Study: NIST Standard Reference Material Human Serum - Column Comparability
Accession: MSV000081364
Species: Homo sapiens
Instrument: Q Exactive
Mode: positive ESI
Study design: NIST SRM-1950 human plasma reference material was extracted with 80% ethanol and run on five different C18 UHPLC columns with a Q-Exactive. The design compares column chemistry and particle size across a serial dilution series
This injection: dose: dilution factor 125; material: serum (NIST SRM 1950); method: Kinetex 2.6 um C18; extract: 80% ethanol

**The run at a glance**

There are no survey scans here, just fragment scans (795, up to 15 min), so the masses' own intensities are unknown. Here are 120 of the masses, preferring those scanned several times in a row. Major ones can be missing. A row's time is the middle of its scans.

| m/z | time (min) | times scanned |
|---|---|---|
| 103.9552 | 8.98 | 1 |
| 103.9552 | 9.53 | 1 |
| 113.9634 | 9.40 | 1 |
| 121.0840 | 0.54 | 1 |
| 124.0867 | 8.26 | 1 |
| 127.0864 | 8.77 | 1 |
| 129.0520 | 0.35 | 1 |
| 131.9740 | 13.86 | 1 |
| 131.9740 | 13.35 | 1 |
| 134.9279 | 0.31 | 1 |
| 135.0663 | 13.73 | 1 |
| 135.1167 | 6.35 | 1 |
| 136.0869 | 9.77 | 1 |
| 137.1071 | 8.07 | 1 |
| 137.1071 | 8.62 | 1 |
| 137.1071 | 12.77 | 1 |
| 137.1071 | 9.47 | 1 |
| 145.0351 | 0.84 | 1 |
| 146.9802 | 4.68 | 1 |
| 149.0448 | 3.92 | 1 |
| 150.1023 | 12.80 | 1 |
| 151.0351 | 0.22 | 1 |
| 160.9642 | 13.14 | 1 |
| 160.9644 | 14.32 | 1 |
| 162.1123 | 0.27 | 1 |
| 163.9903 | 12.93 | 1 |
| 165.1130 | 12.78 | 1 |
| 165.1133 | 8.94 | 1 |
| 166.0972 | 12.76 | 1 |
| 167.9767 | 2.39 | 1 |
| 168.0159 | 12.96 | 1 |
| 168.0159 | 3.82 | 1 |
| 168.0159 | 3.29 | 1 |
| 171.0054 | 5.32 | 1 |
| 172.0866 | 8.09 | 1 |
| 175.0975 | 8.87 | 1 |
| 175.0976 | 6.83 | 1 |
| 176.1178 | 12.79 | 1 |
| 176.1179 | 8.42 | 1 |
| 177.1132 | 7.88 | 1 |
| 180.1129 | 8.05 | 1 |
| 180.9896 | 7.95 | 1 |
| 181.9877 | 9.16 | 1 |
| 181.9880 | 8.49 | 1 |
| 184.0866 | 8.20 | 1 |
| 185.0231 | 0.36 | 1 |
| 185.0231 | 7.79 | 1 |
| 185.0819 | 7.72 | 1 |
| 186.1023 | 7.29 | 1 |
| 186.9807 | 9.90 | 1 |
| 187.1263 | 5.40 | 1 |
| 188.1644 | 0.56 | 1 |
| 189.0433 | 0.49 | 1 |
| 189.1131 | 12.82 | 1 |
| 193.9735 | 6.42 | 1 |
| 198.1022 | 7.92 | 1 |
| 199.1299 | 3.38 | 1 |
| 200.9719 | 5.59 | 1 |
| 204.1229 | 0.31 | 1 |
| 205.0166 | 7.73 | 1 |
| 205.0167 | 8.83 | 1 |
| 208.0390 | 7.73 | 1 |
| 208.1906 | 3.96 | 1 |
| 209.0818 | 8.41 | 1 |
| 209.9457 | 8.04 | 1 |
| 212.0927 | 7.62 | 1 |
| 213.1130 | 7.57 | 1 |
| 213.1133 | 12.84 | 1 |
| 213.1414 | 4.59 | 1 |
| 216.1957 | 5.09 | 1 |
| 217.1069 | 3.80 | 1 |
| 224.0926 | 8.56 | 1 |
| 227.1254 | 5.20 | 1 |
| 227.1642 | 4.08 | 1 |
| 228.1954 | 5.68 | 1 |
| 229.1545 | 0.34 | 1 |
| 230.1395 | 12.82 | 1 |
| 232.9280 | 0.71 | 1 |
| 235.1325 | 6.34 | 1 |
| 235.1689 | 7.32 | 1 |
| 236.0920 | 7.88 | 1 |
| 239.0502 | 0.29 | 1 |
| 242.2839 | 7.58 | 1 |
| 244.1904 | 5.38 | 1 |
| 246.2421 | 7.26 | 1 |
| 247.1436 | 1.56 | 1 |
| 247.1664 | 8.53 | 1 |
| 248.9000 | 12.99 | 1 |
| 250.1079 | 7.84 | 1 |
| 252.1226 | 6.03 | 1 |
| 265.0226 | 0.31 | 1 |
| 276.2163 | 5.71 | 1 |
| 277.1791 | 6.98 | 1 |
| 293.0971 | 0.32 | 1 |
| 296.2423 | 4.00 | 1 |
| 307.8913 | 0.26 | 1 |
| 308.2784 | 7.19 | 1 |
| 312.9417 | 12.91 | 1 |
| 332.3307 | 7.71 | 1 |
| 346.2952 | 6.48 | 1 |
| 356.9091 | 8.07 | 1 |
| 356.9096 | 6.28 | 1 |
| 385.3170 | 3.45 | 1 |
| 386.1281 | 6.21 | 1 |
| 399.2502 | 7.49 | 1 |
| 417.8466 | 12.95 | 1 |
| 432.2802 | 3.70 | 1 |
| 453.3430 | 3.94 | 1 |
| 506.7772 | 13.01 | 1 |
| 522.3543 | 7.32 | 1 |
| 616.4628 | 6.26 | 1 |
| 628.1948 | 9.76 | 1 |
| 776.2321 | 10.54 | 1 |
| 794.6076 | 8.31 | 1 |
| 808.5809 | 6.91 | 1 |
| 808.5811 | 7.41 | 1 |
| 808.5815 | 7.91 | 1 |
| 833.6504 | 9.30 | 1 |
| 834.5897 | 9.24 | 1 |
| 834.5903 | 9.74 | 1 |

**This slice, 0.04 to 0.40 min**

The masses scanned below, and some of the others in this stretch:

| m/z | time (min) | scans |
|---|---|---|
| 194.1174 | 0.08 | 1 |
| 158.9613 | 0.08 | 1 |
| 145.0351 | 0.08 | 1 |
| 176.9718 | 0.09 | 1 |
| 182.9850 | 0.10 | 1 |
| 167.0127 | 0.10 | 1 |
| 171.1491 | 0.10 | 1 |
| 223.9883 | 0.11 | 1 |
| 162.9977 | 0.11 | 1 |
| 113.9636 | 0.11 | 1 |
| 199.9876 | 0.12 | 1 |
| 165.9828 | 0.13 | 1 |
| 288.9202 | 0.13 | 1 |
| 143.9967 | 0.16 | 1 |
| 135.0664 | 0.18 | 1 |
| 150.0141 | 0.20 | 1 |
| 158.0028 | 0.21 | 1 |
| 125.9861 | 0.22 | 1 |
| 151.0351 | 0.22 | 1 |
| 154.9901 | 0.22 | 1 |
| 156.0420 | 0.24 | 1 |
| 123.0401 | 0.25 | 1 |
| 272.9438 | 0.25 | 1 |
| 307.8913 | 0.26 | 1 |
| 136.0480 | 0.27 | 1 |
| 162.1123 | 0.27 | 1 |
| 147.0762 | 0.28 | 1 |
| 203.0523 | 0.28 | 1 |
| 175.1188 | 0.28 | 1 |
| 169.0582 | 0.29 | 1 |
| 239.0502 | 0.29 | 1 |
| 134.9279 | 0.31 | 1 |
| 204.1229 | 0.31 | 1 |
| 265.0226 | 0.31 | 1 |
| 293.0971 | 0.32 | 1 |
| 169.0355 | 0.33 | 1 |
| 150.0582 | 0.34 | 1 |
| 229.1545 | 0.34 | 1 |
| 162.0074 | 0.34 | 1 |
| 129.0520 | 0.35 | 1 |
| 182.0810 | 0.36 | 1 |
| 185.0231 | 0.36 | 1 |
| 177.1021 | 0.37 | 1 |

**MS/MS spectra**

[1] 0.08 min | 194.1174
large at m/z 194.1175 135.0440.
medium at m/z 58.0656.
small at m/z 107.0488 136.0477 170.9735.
Tentatively (4-carboxyphenyl)methyl-trimethylazanium, C[N+](C)(C)Cc1ccc(C(=O)O)cc1 or a related isomer (C11H16NO2, [M]+). (p = 0.52).
Assigned peaks: 194.1175 C11H16NO2+ (precursor); 135.0440 C8H7O2+ (loss of C3H9N); 107.0488 C7H7O+ (loss of C4H9NO); 58.0656 C3H8N+
Chance of each structure for C11H16NO2 [M]+: (4-carboxyphenyl)methyl-trimethylazanium, C[N+](C)(C)Cc1ccc(C(=O)O)cc1 0.35; (3-carboxyphenyl)methyl-trimethylazanium, C[N+](C)(C)Cc1cccc(C(=O)O)c1 0.06; none of these 0.59

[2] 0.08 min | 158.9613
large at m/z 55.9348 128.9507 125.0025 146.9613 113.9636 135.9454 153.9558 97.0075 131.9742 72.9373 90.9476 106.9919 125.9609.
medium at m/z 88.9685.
Reads as inorganic or metal-containing ion. (p = 0.80)

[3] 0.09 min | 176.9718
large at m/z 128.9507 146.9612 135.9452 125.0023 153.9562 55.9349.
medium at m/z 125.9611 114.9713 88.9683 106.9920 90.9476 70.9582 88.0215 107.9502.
Reads as inorganic or metal-containing ion. (p = 0.80)

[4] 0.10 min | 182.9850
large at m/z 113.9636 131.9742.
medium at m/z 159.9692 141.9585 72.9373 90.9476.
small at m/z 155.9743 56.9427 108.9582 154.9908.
Reads as inorganic or metal-containing ion. (p = 0.80)

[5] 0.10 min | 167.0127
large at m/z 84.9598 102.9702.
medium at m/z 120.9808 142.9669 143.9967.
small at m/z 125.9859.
Reads as inorganic or metal-containing ion. (p = 0.80)

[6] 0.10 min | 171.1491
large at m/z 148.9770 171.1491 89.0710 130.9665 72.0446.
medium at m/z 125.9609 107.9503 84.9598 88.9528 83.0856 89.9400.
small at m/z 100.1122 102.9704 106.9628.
Tentative composition C9H19N2O+. Much of the strong signal is not assigned to this ion.

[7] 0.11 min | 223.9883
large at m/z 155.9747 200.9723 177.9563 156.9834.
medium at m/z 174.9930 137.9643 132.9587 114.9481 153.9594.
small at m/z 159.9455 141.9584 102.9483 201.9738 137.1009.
Reads as inorganic or metal-containing ion. (p = 0.80)

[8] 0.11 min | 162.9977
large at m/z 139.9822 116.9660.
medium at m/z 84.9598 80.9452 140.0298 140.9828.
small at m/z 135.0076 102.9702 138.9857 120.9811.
Reads as inorganic or metal-containing ion. (p = 0.80)

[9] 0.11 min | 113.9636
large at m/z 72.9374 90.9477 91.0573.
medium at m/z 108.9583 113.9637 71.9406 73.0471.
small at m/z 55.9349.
Likely iron adduct ion: FeC2H4NO+. (p = 0.97)

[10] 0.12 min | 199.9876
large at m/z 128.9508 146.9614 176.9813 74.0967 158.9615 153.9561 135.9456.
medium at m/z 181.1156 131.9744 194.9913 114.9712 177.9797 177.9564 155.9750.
Reads as inorganic or metal-containing ion. (p = 0.80)

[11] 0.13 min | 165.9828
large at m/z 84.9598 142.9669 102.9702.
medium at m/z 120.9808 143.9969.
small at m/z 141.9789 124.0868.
Reads as inorganic or metal-containing ion. (p = 0.80)

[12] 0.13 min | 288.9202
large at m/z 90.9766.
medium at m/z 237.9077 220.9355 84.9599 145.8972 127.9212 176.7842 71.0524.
Reads as inorganic or metal-containing ion. (p = 0.80)

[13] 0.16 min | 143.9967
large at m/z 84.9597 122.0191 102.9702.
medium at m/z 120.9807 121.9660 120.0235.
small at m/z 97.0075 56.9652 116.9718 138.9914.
Reads as inorganic or metal-containing ion. (p = 0.80)

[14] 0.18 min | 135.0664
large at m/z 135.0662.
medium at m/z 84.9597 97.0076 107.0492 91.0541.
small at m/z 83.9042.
Tentative composition C6H7N4+.

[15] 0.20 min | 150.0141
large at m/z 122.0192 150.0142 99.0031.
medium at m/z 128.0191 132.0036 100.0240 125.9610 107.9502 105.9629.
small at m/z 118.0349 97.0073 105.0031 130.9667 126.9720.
Mass differences fit H2O to 132.0036, CO to 122.0192.

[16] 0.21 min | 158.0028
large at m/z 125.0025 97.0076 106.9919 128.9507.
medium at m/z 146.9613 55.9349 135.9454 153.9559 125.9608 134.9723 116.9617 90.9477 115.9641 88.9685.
Reads as inorganic or metal-containing ion. This scan alone may not settle the call. (p = 0.78)

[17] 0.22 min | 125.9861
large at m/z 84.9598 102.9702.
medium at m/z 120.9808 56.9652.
Likely calcium adduct ion: CaC3H4NO2+. (p = 0.65)

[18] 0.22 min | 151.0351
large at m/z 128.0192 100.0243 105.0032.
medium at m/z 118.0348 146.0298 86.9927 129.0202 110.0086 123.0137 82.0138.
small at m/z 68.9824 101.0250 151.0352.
Likely magnesium adduct ion: MgC5H7N2O2+. (p = 0.79)

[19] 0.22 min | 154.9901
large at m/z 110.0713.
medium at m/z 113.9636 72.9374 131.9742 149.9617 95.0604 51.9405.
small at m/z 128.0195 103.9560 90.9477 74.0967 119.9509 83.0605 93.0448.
Reads as inorganic or metal-containing ion. (p = 0.80)

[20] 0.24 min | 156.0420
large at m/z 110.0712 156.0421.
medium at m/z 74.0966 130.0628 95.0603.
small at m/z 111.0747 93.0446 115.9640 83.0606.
Reads as inorganic or metal-containing ion. This scan alone may not settle the call. (p = 0.78)

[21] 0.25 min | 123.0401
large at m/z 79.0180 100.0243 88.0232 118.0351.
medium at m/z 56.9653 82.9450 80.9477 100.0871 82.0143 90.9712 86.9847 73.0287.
Likely magnesium adduct ion: MgC4H7N2O+. This scan alone may not settle the call. (p = 0.90)

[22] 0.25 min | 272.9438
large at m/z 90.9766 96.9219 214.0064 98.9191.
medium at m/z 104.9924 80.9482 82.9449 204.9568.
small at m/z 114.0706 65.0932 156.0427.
Reads as inorganic or metal-containing ion. (p = 0.80)

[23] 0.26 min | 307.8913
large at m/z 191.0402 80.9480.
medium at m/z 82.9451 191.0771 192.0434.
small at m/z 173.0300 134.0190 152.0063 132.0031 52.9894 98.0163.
Reads as inorganic or metal-containing ion. This scan alone may not settle the call. (p = 0.78)

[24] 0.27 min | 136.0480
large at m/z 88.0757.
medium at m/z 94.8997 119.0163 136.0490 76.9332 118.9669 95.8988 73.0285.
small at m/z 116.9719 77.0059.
Tentative composition C4H7N3NaO+. May be an in-source fragment.

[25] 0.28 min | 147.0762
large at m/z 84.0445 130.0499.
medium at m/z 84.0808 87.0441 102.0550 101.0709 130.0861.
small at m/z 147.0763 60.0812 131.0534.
C5H10N2O3, seen as [M+H]+. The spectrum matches Glutamine, N=C(O)CCC(N)C(=O)O (MSI level 2). Belongs to Organic acids and derivatives / Carboxylic acids and derivatives.
Assigned peaks: 147.0763 C5H11N2O3+ (precursor); 130.0499 C5H8NO3+ (loss of NH3); 102.0550 C4H8NO2+ (loss of CH3NO); 101.0709 C4H9N2O+ (loss of CH2O2); 84.0445 C4H6NO+ (loss of CH5NO2)

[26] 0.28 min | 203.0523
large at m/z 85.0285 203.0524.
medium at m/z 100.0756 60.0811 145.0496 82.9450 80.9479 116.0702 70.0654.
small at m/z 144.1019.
Tentative composition C6H12NaO6+. (p = 0.52).
Assigned peaks: 203.0524 C6H12NaO6+ (precursor); 145.0496 C6H9O4+; 85.0285 C4H5O2+

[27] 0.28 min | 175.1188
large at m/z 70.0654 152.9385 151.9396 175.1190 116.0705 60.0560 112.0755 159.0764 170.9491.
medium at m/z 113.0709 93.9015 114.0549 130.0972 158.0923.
Tentatively Arginine, NC(N)=NCCCC(N)C(=O)O (C6H14N4O2, [M+H]+). (p = 0.59).
Assigned peaks: 175.1190 C6H15N4O2+ (precursor); 158.0923 C6H12N3O2+ (loss of NH3); 130.0972 C5H12N3O+ (loss of CH3NO); 116.0705 C5H10NO2+ (loss of CH5N3); 114.0549 C5H8NO2+ (loss of CH7N3); 113.0709 C5H9N2O+ (loss of CH6N2O); 70.0654 C4H8N+
Chance of each structure for C6H14N4O2 [M+H]+: Arginine, NC(N)=NCCCC(N)C(=O)O 0.59; none of these 0.41

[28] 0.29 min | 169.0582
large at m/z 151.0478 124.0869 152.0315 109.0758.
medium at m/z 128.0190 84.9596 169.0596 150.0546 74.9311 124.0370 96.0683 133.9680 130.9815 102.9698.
Elutes with scan 25, and together they fit one molecule, C5H10N2O3, as [M+H]+ there and [M+Na]+ here. [M+Na]+ of C5H10N2O3, probably Glutamine, NC(=O)CCC(N)C(=O)O. (p = 0.80). Likely class: Carboxylic acids and derivatives.
Assigned peaks: 169.0596 C5H10N2NaO3+ (precursor); 152.0315 C5H7NNaO3+ (loss of NH3); 151.0478 C5H8N2NaO2+ (loss of H2O); 124.0370 C4H7NNaO2+ (loss of CH3NO)
Chance of each structure for C5H10N2O3 [M+Na]+: Glutamine, NC(=O)CCC(N)C(=O)O 0.80; none of these 0.20

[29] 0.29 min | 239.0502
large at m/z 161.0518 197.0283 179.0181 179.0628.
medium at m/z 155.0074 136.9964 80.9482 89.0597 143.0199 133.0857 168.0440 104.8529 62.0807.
No annotation.

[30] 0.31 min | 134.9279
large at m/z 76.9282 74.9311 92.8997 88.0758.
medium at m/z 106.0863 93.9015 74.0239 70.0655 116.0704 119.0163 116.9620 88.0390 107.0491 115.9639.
Reads as inorganic or metal-containing ion. (p = 0.80)

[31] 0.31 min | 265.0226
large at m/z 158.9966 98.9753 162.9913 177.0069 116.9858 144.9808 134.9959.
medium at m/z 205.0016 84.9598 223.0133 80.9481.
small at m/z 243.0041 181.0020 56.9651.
Likely calcium adduct ion: CaC7H13O8+. (p = 0.92)

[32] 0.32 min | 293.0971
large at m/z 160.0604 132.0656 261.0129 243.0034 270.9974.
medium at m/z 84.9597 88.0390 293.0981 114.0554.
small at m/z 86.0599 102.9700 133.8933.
[M+H]+ of C10H16N2O8, probably EDTA, O=C(O)CN(CCN(CC(=O)O)CC(=O)O)CC(=O)O. (p = 0.74). Likely class: Carboxylic acids and derivatives. This scan alone may not settle the call.
Assigned peaks: 293.0981 C10H17N2O8+ (precursor); 160.0604 C6H10NO4+ (piece *CCN(CC(=O)O)CC(=O)O); 132.0656 C5H10NO3+; 114.0554 C5H8NO2+; 88.0390 C3H6NO2+
Chance of each structure for C10H16N2O8 [M+H]+: EDTA, O=C(O)CN(CCN(CC(=O)O)CC(=O)O)CC(=O)O 0.74; none of these 0.26

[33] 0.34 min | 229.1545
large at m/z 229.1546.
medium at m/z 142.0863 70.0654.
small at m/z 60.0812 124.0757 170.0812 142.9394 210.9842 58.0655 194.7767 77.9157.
Tentatively Tmap, CC(C(=O)N1CCCC1C(=O)[O-])[N+](C)(C)C (C11H21N2O3, [M]+). (p = 0.70). Likely class: Carboxylic acids and derivatives.
Assigned peaks: 229.1546 C11H21N2O3+ (precursor); 170.0812 C8H12NO3+ (loss of C3H9N); 142.0863 C7H12NO2+ (loss of C4H9NO); 124.0757 C7H10NO+; 70.0654 C4H8N+; 60.0812 C3H10N+; 58.0655 C3H8N+
Chance of each structure for C11H20N2O3 [M]+: Tmap, CC(C(=O)N1CCCC1C(=O)[O-])[N+](C)(C)C 0.70; none of these 0.30

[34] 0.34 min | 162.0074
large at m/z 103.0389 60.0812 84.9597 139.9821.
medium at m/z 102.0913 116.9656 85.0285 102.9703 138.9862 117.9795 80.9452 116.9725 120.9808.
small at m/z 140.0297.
Reads as metal adduct ion. (p = 0.60)

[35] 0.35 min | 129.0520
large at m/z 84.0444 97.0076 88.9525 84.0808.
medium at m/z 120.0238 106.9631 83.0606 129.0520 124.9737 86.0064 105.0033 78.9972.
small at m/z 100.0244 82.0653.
No annotation.

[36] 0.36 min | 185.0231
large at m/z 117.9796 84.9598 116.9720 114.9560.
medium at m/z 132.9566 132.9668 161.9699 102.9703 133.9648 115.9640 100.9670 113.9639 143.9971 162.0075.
Reads as inorganic or metal-containing ion. (p = 0.80)

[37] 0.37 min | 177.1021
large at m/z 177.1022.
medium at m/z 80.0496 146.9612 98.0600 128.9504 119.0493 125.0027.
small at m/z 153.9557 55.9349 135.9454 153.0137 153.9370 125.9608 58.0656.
Unassigned.

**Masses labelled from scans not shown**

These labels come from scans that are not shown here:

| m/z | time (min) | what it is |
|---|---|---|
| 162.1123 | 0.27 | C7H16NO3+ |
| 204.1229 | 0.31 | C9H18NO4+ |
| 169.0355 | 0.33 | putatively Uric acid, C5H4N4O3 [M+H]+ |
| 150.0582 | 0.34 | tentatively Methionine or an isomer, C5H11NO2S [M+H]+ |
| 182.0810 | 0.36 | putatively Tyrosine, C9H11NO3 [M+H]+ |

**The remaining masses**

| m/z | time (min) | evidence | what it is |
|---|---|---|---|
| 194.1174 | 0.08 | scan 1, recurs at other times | tentatively (4-carboxyphenyl)methyl-trimethylazanium or an isomer, C11H16NO2 [M]+, usually a lab contaminant (perhaps background, or a peak's tail) |
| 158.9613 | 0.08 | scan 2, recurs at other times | probably an inorganic or metal-containing ion (perhaps background, or a peak's tail) |
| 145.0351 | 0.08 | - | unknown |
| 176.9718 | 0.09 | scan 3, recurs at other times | probably an inorganic or metal-containing ion (perhaps background, or a peak's tail) |
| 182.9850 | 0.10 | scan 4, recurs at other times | probably an inorganic or metal-containing ion (perhaps background, or a peak's tail) |
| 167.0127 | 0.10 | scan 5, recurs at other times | probably an inorganic or metal-containing ion (perhaps background, or a peak's tail) |
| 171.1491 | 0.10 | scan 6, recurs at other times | tentatively C9H19N2O+ (the spectrum may be mixed) (perhaps background, or a peak's tail) |
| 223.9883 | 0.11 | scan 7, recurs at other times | probably an inorganic or metal-containing ion (perhaps background, or a peak's tail) |
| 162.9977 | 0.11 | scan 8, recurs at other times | probably an inorganic or metal-containing ion (perhaps background, or a peak's tail) |
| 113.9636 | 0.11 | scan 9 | probably an iron adduct ion |
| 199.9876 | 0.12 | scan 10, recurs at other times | probably an inorganic or metal-containing ion (perhaps background, or a peak's tail) |
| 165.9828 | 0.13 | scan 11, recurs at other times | probably an inorganic or metal-containing ion (perhaps background, or a peak's tail) |
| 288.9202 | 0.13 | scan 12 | probably an inorganic or metal-containing ion |
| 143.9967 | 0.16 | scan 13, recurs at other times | probably an inorganic or metal-containing ion (perhaps background, or a peak's tail) |
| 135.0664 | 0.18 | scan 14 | tentatively C6H7N4+ |
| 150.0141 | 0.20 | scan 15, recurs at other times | unknown (perhaps background, or a peak's tail) |
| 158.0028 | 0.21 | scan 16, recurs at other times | probably an inorganic or metal-containing ion (perhaps background, or a peak's tail) |
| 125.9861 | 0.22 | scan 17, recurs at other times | probably a calcium adduct ion (perhaps background, or a peak's tail) |
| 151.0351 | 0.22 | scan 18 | probably a magnesium adduct ion |
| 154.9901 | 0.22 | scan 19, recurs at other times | probably an inorganic or metal-containing ion (perhaps background, or a peak's tail) |
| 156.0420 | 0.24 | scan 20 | probably an inorganic or metal-containing ion |
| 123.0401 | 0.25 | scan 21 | probably a magnesium adduct ion |
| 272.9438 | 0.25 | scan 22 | probably an inorganic or metal-containing ion |
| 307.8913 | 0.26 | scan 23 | probably an inorganic or metal-containing ion |
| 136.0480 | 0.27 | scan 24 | tentatively C4H7N3NaO+ |
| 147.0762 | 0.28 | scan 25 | putatively Glutamine, C5H10N2O3 [M+H]+ |
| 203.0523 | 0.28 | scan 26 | tentatively C6H12NaO6+ |
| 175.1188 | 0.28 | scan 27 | tentatively Arginine, C6H14N4O2 [M+H]+ |
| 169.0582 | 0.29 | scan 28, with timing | probably [M+Na]+ of the molecule that gives 147.0762 (putatively Glutamine) |
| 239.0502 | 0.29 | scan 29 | unknown |
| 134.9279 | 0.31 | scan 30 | probably an inorganic or metal-containing ion |
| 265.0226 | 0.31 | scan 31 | probably a calcium adduct ion |
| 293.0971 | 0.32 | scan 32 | likely EDTA, C10H16N2O8 [M+H]+, usually a lab contaminant |
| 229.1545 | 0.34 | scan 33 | tentatively Tmap, C11H21N2O3 [M]+ |
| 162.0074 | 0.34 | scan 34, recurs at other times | probably a metal adduct ion (perhaps background, or a peak's tail) |
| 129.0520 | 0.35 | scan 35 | unknown |
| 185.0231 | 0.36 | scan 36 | probably an inorganic or metal-containing ion |
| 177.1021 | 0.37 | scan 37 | unknown |

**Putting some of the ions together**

- At 0.28 min, 2 masses probably come from one molecule, putatively Glutamine (C5H10N2O3): 147.0762 [M+H]+ and 169.0582 [M+Na]+.